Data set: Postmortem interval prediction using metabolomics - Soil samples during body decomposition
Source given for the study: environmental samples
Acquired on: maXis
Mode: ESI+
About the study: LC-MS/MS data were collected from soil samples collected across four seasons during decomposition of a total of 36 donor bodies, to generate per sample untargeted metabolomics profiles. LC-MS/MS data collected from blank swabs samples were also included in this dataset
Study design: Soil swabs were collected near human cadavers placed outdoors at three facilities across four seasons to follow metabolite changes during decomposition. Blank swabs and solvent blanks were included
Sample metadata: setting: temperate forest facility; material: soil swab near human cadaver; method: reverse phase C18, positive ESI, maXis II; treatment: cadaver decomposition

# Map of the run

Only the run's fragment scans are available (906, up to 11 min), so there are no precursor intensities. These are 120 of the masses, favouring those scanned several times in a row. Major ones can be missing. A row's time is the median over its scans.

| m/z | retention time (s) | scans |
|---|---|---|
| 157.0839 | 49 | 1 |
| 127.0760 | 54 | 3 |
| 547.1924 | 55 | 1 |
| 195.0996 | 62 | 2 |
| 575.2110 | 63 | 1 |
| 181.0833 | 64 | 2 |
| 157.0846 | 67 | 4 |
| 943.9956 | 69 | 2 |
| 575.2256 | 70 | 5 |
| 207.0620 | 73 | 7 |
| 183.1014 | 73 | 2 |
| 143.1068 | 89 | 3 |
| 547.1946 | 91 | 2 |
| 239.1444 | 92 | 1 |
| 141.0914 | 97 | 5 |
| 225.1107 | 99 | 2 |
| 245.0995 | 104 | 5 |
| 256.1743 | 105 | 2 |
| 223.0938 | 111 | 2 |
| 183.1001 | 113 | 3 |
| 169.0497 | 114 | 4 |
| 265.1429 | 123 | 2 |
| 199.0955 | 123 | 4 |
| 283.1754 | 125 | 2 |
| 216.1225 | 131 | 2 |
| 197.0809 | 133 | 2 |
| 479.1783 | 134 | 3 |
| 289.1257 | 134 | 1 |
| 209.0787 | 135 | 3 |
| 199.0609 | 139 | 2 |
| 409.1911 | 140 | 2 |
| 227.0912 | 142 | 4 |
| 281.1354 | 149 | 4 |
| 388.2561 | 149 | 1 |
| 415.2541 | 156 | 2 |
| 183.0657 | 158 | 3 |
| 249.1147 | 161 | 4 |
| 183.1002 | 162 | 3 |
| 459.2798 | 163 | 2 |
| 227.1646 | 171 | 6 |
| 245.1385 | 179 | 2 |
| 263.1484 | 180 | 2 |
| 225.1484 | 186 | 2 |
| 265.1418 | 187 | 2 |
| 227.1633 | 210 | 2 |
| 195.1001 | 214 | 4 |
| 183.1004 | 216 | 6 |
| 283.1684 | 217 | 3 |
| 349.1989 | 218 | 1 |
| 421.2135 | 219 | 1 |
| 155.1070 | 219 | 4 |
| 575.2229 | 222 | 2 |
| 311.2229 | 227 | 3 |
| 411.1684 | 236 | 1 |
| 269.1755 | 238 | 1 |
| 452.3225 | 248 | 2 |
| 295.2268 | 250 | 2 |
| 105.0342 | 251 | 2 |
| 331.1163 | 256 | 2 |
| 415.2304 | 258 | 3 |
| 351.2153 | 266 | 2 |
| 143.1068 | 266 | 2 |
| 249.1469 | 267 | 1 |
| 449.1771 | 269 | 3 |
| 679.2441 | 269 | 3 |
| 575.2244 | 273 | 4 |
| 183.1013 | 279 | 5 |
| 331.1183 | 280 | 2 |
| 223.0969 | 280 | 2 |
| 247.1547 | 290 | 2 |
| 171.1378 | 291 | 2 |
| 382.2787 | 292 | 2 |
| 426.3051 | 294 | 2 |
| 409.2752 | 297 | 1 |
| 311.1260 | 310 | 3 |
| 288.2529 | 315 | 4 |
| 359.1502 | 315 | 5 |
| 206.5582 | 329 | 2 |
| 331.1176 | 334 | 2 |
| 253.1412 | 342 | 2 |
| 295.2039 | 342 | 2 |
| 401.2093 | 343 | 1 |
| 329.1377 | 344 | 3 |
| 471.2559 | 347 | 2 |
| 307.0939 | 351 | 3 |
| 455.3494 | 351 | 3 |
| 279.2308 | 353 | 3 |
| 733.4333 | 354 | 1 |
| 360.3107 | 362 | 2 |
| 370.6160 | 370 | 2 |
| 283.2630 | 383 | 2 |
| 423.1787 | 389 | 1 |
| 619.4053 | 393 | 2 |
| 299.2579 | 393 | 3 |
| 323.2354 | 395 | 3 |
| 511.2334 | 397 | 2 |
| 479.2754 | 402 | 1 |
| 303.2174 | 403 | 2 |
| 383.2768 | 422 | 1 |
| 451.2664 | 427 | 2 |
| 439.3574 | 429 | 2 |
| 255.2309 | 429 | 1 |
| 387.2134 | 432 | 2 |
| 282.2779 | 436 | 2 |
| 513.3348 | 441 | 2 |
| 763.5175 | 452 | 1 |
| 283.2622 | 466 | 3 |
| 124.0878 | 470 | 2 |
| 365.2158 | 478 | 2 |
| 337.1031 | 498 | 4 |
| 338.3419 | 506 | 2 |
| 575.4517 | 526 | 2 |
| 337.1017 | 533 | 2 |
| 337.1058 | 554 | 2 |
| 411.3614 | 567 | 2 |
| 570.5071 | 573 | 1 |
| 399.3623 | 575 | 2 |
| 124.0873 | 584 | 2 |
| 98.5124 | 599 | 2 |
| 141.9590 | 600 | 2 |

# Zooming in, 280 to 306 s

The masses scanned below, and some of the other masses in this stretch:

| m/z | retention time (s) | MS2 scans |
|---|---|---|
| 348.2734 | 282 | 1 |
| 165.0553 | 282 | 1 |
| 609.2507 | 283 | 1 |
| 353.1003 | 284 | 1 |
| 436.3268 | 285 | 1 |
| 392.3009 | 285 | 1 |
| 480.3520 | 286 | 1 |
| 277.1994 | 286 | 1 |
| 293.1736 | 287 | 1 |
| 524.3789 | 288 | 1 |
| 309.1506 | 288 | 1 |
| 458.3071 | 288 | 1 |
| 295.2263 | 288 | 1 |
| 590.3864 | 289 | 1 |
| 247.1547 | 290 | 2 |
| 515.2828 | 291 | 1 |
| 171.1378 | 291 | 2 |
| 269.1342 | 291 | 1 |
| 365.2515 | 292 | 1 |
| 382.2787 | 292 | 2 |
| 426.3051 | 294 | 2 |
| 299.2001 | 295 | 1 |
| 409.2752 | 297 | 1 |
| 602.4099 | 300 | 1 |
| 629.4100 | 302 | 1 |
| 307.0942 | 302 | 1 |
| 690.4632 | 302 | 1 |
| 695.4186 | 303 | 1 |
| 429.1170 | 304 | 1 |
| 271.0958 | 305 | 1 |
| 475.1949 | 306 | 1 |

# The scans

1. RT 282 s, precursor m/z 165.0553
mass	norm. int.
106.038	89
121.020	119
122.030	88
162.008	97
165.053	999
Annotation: Ion formula probably C9H9O3+. This scan alone may not settle the call.

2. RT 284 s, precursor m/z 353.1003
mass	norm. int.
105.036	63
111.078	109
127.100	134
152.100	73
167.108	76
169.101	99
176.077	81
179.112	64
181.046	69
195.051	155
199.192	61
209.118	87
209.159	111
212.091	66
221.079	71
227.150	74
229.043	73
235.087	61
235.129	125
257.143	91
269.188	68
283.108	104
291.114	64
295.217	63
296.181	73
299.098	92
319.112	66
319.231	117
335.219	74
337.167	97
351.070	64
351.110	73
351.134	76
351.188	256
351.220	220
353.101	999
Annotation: Ion formula probably C18H18NaO6+. Another ion of the same compound would help confirm this.

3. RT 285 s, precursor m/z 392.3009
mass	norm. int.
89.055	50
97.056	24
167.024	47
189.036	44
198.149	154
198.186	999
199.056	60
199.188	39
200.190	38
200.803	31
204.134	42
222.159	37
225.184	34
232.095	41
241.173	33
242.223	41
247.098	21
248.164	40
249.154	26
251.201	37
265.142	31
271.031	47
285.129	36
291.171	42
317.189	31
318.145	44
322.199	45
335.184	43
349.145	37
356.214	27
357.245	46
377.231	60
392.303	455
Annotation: C20H42NO6+; most likely C20H41NO6 as [M+H]+. No structure assigned. This scan alone may not settle the call. (p = 0.76).
Ranked candidates for C20H41NO6 [M+H]+:
CCCCCCCCCC(=O)NCCOCCOCCOCCOCCO (in silico): 0.16
none of these: 0.84

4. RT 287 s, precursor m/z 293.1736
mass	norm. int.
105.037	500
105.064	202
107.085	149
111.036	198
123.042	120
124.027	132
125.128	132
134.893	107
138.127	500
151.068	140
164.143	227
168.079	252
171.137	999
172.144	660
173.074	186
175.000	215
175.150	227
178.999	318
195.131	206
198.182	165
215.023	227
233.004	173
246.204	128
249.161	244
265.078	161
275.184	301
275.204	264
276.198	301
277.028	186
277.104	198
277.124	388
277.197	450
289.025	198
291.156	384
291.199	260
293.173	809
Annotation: Peaks explained: 171.137 C10H19O2+, 107.085 C8H11+. Ion formula probably C17H25O4+. Some main peaks are unassigned, so the spectrum may be mixed.

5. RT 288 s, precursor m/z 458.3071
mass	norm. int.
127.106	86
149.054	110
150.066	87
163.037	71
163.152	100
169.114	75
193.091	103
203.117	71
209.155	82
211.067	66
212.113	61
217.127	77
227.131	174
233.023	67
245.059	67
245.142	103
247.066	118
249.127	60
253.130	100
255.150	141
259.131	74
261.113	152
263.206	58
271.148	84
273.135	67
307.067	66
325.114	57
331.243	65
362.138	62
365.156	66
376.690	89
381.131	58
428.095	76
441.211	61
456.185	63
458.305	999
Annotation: Ion formula C22H45NNaO7+; adduct and structure open. Another ion of the same compound would help confirm this.

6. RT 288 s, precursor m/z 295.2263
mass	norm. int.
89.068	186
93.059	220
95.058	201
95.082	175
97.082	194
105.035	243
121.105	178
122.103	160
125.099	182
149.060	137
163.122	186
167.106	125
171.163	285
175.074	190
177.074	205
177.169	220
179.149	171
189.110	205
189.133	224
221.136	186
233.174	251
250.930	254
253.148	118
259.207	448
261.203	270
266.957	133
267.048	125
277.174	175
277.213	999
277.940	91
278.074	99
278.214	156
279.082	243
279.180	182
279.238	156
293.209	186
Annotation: Losses from the precursor: 2 H2O to 259.207. Candidate ion formulas, none certain: C18H31O3+, score 0.52. Assuming C18H31O3+: peaks explained: 277.213 C18H29O2+, 259.207 C18H27O+, 167.106 C10H15O2+, 149.060 C9H9O2+, 105.035 C7H5O+. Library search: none.

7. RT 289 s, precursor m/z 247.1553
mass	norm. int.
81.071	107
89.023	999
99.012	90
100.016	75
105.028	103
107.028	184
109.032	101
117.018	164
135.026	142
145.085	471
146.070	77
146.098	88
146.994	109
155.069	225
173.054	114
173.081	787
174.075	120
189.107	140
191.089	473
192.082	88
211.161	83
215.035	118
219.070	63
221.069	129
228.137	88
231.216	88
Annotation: C12H23O5+; most likely C12H22O5 as [M+H]+. No structure assigned. This scan alone may not settle the call. (p = 0.87).
Ranked candidates for C12H22O5 [M+H]+:
dibutyl (s)-malate, CCCCOC(=O)CC(O)C(=O)OCCCC: 0.15
butyl 2-(2-butoxy-2-oxoethoxy)acetate, CCCCOC(=O)COCC(=O)OCCCC: 0.05
none of these: 0.80

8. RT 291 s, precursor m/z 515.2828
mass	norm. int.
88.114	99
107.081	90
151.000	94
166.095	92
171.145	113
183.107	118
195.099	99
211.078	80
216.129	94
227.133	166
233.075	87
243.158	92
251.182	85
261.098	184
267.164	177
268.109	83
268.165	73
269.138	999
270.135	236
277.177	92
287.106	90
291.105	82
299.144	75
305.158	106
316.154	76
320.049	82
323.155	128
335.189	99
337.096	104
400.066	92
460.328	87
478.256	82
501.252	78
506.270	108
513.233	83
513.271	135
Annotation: Elutes with scan 7, and together they fit one molecule, C12H22O5, as [M+H]+ there and [2M+Na]+ here. [2M+Na]+ of C12H22O5; best candidate, uncertain: dibutyl (s)-malate, CCCCOC(=O)CC(O)C(=O)OCCCC. Another ion of the same compound would help confirm this. (p = 0.64)

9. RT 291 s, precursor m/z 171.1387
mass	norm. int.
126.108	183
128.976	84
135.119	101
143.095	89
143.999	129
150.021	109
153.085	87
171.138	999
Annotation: Losses from the precursor: 2 H2O to 135.119. Ion formula probably C10H19O2+. This scan alone may not settle the call.

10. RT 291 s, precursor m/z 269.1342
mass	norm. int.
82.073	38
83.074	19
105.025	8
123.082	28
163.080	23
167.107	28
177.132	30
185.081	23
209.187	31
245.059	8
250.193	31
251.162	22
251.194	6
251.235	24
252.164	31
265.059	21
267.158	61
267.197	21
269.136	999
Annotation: Elutes with scan 8, and together they fit one molecule, C12H22O5, as [2M+Na]+ there and [M+Na]+ here. The ion is then C12H22NaO5+.

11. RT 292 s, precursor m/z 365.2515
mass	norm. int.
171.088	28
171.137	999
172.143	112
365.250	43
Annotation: Ion formula probably C18H37O7+. Another ion of the same compound would help confirm this. (p = 0.68)

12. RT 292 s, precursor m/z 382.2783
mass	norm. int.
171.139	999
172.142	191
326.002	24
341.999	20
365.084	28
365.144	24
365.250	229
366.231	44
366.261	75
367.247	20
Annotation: Losses from the precursor: NH3 to 365.250. Candidate ion formulas, none certain: C18H40NO7+, score 0.58; C22H40NO2S+, score 0.16. The first would be C18H36O7 as [M+NH4]+. Assuming C18H40NO7+: peaks explained: 365.250 C18H37O7+, 171.139 C10H19O2+. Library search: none.

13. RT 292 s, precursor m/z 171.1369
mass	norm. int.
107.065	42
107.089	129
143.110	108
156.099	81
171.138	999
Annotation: C10H19O2+; most likely C10H18O2 as [M+H]+. No structure assigned.

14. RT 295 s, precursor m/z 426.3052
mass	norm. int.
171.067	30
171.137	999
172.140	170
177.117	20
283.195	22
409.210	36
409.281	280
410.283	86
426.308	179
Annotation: Fragments: 409.281 C20H41O8+, 171.137 C10H19O2+. C20H44NO8+; most likely C20H40O8 as [M+NH4]+. No structure assigned. (p = 0.96).
Ranked candidates for C20H40O8 [M+NH4]+:
CCCCCCCC(=O)OCCOCCOCCOCCOCCOCCO: 0.32
CCCCC(CC)C(=O)OCCOCCOCCOCCOCCOCCO: 0.26
none of these: 0.42

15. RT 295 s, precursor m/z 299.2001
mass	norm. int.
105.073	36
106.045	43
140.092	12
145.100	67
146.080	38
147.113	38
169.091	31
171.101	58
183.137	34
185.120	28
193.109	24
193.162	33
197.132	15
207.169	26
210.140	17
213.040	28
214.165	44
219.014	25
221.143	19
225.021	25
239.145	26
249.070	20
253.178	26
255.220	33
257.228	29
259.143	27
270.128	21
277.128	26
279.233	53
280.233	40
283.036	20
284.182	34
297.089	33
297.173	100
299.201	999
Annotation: Ion formula probably C18H28NaO2+. Another ion of the same compound would help confirm this.

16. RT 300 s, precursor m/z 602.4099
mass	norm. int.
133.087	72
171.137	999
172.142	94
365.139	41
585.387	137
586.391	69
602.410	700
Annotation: Losses from the precursor: NH3 to 585.387. Fragments: 585.387 C28H57O12+, 171.137 C10H19O2+, 133.087 C6H13O3+. [M+NH4]+ of C28H56O12; best candidate, uncertain: CCCCCCCC(=O)OCCOCCOCCOCCOCCOCCOCCOCCOCCOCCO. (p = 0.56).
Ranked candidates for C28H56O12 [M+NH4]+:
CCCCCCCC(=O)OCCOCCOCCOCCOCCOCCOCCOCCOCCOCCO: 0.56
CCCCC(CC)C(=O)OCCOCCOCCOCCOCCOCCOCCOCCOCCOCCO: 0.19
none of these: 0.25

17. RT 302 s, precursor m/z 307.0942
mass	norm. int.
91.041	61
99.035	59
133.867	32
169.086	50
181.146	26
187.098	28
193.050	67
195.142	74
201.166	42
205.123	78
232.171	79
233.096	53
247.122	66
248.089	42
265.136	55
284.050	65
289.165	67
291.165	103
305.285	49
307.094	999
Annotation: Losses from the precursor: C2H2O3 to 233.096. Ion formula probably C17H16NaO4+. Another ion of the same compound would help confirm this.

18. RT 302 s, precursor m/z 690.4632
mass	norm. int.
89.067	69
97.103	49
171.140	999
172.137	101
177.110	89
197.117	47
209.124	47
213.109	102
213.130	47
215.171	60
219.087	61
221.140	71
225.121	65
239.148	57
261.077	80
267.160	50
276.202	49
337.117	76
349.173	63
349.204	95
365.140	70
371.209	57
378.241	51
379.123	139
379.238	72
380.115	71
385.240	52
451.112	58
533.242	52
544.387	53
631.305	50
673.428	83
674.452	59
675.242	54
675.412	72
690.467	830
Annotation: [M+NH4]+ of C32H64O14; best candidate, uncertain: CCCCCCCC(=O)OCCOCCOCCOCCOCCOCCOCCOCCOCCOCCOCCOCCO. This scan alone may not settle the call. (p = 0.67).
Ranked candidates for C32H64O14 [M+NH4]+:
CCCCCCCC(=O)OCCOCCOCCOCCOCCOCCOCCOCCOCCOCCOCCOCCO: 0.67
none of these: 0.33

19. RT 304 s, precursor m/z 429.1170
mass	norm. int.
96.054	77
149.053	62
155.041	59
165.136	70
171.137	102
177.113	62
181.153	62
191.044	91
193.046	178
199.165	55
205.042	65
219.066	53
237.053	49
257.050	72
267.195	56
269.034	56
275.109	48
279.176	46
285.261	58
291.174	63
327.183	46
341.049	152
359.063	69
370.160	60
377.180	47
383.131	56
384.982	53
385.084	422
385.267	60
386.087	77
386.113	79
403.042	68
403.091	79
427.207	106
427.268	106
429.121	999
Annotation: Losses from the precursor: HNCO to 386.113. No confident formula. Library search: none.

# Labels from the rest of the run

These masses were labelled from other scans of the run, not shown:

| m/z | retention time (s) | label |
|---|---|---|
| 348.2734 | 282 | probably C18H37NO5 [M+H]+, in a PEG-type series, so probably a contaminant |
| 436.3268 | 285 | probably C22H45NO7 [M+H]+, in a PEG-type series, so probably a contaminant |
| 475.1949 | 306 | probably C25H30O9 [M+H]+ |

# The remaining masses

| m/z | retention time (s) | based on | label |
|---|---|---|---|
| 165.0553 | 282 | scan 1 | tentatively C9H9O3+ |
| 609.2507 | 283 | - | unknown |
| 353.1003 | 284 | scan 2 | tentatively C18H18NaO6+ |
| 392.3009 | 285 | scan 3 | probably C20H41NO6 [M+H]+, in a PEG-type series, so probably a contaminant |
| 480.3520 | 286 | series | likely an ethoxylated polymer, one of a series 44.026 Da apart in neutral mass |
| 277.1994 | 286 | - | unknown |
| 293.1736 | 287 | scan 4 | tentatively C17H25O4+ (the spectrum may be mixed) |
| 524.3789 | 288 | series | likely an ethoxylated polymer, one of a series 44.026 Da apart in neutral mass |
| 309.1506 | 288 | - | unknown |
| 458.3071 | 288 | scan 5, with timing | probably [M+Na]+ of the molecule that gives 436.3268 (C22H45NO7), in a PEG-type series, so probably a contaminant |
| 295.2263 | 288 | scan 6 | unknown |
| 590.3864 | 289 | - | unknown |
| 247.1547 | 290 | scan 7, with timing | probably [M+H]+ of the molecule that gives 515.2828 (tentatively dibutyl (s)-malate), usually a lab contaminant |
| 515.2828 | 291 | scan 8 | tentatively dibutyl (s)-malate, C12H22O5 [2M+Na]+, usually a lab contaminant |
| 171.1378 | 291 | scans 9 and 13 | probably C10H18O2 [M+H]+ |
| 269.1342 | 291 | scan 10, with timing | probably [M+Na]+ of the molecule that gives 515.2828 (tentatively dibutyl (s)-malate), usually a lab contaminant |
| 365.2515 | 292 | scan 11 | tentatively C18H37O7+ |
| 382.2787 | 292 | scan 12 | unknown |
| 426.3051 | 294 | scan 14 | probably C20H40O8 [M+NH4]+ |
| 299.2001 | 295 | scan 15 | tentatively C18H28NaO2+ |
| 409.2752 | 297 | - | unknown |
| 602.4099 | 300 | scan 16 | tentatively CCCCCCCC(=O)OCCOCCOCCOCCOCCOCCOCCOCCOCCOCCO, C28H56O12 [M+NH4]+, usually a lab contaminant |
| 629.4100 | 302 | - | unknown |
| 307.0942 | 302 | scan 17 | tentatively C17H16NaO4+ |
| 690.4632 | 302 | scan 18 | tentatively CCCCCCCC(=O)OCCOCCOCCOCCOCCOCCOCCOCCOCCOCCOCCOCCO, C32H64O14 [M+NH4]+, usually a lab contaminant |
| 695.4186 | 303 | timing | probably [M+Na]+ of the molecule that gives 690.4632 (C32H64O14), usually a lab contaminant |
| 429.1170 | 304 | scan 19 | unknown |
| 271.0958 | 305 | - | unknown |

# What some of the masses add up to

- At 285 s, 2 masses probably come from one molecule, C22H45NO7, in a PEG-type series, so probably a contaminant: 436.3268 [M+H]+ and 458.3071 [M+Na]+.
- At 291 s, 3 masses probably come from one molecule, tentatively dibutyl (s)-malate (C12H22O5), usually a lab contaminant: 515.2828 [2M+Na]+, 247.1547 [M+H]+ and 269.1342 [M+Na]+.
- At 302 s, 2 masses probably come from one molecule, tentatively CCCCCCCC(=O)OCCOCCOCCOCCOCCOCCOCCOCCOCCOCCOCCOCCO (C32H64O14), usually a lab contaminant: 690.4632 [M+NH4]+ and 695.4186 [M+Na]+.